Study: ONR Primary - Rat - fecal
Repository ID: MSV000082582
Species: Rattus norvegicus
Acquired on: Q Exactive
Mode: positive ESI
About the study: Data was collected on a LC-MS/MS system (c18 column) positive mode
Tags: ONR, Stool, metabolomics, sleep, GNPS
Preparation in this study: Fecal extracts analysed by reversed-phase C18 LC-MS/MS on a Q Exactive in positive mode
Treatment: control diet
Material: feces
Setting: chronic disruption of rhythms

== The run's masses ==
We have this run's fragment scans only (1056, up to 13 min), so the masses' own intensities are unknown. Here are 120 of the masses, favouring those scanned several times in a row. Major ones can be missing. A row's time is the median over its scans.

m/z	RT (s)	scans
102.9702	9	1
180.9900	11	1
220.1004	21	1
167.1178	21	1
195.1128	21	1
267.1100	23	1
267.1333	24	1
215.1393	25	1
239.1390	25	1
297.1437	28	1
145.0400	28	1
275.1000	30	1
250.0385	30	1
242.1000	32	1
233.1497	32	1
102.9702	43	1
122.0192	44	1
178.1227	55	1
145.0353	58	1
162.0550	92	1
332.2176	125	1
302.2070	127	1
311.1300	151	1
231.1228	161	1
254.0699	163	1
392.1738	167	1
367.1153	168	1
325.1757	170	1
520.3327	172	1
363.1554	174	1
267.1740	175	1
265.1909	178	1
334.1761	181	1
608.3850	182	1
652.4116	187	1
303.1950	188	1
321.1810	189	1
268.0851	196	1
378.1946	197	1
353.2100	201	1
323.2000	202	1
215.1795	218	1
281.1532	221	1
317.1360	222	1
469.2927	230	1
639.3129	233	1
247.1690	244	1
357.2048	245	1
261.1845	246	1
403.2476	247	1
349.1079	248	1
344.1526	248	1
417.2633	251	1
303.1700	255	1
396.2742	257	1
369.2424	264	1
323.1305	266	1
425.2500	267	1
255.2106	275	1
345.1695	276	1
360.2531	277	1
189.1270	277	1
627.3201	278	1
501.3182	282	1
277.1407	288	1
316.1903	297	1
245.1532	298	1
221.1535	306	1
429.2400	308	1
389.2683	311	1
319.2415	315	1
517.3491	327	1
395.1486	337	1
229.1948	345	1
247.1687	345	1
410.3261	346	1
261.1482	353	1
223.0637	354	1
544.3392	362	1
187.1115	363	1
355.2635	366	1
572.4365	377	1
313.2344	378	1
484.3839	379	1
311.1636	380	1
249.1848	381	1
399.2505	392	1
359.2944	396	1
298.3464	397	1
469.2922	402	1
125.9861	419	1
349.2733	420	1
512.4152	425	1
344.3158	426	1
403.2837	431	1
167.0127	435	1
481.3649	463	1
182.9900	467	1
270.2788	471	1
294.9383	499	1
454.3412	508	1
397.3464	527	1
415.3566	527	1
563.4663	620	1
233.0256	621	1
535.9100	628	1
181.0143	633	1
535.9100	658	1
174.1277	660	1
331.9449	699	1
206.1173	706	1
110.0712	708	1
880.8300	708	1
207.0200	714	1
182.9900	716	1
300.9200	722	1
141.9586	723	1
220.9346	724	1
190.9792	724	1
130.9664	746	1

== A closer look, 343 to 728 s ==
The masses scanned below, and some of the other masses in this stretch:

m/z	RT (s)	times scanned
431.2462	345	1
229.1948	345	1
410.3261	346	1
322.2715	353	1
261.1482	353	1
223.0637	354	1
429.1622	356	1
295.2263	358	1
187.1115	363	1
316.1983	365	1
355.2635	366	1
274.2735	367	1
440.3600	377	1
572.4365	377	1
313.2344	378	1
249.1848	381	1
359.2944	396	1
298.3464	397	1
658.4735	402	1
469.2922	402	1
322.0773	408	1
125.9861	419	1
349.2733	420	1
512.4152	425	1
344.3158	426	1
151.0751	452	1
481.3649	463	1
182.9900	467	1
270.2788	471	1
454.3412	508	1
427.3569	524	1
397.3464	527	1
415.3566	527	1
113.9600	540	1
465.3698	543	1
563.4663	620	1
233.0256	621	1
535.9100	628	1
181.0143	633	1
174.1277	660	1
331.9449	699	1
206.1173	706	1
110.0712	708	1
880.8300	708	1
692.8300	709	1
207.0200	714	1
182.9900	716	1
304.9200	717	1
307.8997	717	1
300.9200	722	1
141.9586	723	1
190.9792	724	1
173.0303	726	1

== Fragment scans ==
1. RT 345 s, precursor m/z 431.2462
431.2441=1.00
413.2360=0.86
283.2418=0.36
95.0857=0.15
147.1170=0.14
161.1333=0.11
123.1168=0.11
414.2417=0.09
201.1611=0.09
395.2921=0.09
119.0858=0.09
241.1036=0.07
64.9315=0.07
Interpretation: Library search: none. No confident formula. Precursor loses H2O to 413.2360. Fragments with one fitting formula: 161.1333 C12H17+, 147.1170 C11H15+, 123.1168 C9H15+, 119.0858 C9H11+, 95.0857 C7H11+.

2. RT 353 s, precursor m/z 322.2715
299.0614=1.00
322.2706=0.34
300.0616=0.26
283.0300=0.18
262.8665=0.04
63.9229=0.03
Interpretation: Likely siloxane background ion. Confidence 0.95.

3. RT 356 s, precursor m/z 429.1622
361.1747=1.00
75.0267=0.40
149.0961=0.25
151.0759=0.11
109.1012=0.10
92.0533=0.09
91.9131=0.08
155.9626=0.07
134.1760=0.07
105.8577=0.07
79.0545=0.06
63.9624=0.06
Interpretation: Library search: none. Ranked ion formulas (unconfirmed): C26H25N2O2S+, score 0.19. Fragments with one fitting formula: 151.0759 C9H11O2+, 149.0961 C10H13O+, 109.1012 C8H13+, 79.0545 C6H7+.

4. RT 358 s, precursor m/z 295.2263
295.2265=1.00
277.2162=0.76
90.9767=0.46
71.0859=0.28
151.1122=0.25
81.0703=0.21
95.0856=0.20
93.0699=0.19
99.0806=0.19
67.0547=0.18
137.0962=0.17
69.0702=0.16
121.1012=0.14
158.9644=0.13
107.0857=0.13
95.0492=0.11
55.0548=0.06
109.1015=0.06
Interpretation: Peaks explained: 277.2162 C18H29O2+, 71.0859 C5H11+. C18H31O3+; most likely C18H30O3 as [M+H]+. No structure assigned. Confidence 0.82.

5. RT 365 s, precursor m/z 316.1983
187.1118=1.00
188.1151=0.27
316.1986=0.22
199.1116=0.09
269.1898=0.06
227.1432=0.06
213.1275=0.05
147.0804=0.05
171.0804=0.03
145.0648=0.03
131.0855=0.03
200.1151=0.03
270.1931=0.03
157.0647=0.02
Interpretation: Tentatively CC(C)c1ccc2c(c1)C(=O)CC1C(C)(C(=O)O)CCCC21C or a related isomer (C20H26O3, [M+H]+). The selected precursor is its M+1 isotope peak. Confidence 0.64.

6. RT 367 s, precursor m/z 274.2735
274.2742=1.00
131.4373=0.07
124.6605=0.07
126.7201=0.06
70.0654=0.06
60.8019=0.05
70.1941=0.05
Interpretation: Best ion formula, uncertain: C16H36NO2+. This scan alone may not settle the call.

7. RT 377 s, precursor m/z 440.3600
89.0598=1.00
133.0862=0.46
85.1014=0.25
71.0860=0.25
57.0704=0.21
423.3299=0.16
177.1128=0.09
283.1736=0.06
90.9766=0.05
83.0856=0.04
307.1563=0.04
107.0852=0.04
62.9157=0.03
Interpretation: Fragment formulas: 133.0862 C6H13O3+, 89.0598 C4H9O2+, 85.1014 C6H13+. Tentatively CCCCCCCCCCOCCOCCOCCOCCOCCOCCO or a related isomer (C22H46O7, [M+NH4]+). Confidence 0.63.

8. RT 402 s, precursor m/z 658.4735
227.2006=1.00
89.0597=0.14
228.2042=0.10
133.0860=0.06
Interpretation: Peaks explained: 227.2006 C14H27O2+, 133.0860 C6H13O3+, 89.0597 C4H9O2+. [M+NH4]+ of C32H64O12; probably CCCCCCCCCCCC(=O)OCCOCCOCCOCCOCCOCCOCCOCCOCCOCCO or a near isomer. Confidence 0.75.

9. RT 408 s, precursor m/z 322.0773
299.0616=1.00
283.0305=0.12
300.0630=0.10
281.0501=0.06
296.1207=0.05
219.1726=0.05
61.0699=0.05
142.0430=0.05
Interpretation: Likely siloxane background ion. Confidence 0.95.

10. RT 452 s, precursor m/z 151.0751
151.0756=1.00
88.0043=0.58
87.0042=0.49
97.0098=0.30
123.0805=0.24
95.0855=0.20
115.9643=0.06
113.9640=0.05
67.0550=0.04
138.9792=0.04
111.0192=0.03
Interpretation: Composition C9H11O2+; not identified further. This scan alone may not settle the call.

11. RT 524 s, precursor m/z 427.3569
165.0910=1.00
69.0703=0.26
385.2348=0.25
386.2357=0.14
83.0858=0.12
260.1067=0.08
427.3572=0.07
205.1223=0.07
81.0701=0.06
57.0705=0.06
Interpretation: Fragment formulas: 165.0910 C10H13O2+, 69.0703 C5H9+. Tentatively CC(C)=CCCC(C)=CCCC(C)CCCC1(C)CCc2c(C)c(O)c(C)c(C)c2O1 or a related isomer (C29H46O2, [M+H]+). Confidence 0.51.
Candidates for C29H46O2 [M+H]+, with the chance of each:
  CC(C)=CCCC(C)=CCCC(C)CCCC1(C)CCc2c(C)c(O)c(C)c(C)c2O1: 29%
  not listed: 71%

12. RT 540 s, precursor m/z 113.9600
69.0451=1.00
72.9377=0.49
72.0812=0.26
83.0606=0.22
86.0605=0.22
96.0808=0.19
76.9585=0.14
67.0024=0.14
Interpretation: Likely inorganic or metal-containing ion. This scan alone may not settle the call. Confidence 0.78.

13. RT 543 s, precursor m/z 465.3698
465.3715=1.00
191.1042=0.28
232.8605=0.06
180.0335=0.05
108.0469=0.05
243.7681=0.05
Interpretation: Best ion formula, uncertain: C30H50NaO2+. Confidence 0.80.

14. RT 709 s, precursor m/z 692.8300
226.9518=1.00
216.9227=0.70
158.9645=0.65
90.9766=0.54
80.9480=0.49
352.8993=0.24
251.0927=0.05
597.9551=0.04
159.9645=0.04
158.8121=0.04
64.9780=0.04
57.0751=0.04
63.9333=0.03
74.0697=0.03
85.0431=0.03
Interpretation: Likely inorganic or metal-containing ion. Confidence 0.80.

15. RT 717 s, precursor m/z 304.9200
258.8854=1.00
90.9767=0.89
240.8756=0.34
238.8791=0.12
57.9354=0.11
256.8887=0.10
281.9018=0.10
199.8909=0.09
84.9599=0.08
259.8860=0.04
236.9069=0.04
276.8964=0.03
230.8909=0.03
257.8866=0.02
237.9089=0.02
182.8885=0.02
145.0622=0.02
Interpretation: Likely inorganic or metal-containing ion. Confidence 0.80.

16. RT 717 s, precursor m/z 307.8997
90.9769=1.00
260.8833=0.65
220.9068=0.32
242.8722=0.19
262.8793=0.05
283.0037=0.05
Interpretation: Likely inorganic or metal-containing ion. Confidence 0.80.

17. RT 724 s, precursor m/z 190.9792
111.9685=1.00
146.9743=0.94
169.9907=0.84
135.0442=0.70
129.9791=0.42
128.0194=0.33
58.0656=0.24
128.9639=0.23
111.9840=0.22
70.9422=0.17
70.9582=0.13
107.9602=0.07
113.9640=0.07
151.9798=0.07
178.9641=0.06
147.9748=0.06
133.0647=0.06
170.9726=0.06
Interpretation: Likely inorganic or metal-containing ion. Confidence 0.80.

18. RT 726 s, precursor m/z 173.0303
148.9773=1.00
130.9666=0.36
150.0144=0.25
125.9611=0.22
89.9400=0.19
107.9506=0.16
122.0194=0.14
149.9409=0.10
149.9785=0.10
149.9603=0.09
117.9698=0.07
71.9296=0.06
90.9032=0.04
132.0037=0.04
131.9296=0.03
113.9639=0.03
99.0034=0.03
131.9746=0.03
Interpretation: Likely inorganic or metal-containing ion. Confidence 0.80.

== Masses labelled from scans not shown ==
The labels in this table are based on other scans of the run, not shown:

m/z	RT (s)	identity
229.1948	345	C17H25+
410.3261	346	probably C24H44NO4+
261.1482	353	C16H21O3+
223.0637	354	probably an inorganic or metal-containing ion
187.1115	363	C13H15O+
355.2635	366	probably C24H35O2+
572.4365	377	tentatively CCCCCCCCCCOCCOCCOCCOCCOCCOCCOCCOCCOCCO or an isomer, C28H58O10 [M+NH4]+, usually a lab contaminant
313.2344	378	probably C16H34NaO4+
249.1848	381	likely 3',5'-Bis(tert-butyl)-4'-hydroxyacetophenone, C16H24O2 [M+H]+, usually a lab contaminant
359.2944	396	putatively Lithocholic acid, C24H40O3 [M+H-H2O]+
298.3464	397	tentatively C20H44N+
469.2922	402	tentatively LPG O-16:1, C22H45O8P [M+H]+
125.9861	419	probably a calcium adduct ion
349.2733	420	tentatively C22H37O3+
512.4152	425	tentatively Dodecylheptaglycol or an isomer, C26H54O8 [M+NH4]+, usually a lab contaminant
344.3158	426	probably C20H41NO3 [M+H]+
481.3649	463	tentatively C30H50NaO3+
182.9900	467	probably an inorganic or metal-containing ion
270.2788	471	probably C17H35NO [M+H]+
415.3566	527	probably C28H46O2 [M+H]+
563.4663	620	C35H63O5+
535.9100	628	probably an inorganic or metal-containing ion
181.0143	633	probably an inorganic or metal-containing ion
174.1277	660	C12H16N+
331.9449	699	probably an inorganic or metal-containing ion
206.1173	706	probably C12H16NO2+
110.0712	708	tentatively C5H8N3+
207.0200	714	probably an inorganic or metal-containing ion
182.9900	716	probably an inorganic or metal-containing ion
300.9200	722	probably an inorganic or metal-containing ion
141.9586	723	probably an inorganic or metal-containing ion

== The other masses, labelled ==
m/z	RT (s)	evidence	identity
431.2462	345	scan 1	not assigned
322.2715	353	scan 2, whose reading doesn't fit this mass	not assigned
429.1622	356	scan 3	not assigned
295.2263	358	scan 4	probably C18H30O3 [M+H]+
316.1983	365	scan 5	perhaps an isotope peak of C20H27O3+
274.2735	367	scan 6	tentatively C16H36NO2+
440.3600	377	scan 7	tentatively CCCCCCCCCCOCCOCCOCCOCCOCCOCCO or an isomer, C22H46O7 [M+NH4]+, usually a lab contaminant
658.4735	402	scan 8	likely CCCCCCCCCCCC(=O)OCCOCCOCCOCCOCCOCCOCCOCCOCCOCCO or an isomer, C32H64O12 [M+NH4]+, usually a lab contaminant
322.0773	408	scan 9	probably a siloxane background ion
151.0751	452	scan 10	probably C9H11O2+
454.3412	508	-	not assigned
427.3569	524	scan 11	tentatively CC(C)=CCCC(C)=CCCC(C)CCCC1(C)CCc2c(C)c(O)c(C)c(C)c2O1 or an isomer, C29H46O2 [M+H]+
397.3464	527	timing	probably [M+H-H2O]+ of the molecule that gives 415.3566 (C28H46O2)
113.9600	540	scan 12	probably an inorganic or metal-containing ion
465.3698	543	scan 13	tentatively C30H50NaO2+
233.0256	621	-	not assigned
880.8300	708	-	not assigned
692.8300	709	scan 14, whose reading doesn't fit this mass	not assigned
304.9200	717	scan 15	probably an inorganic or metal-containing ion
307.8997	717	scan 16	probably an inorganic or metal-containing ion
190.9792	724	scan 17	probably an inorganic or metal-containing ion
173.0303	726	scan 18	probably an inorganic or metal-containing ion

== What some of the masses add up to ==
- At 527 s, 2 masses probably come from one molecule, C28H46O2: 415.3566 [M+H]+ and 397.3464 [M+H-H2O]+.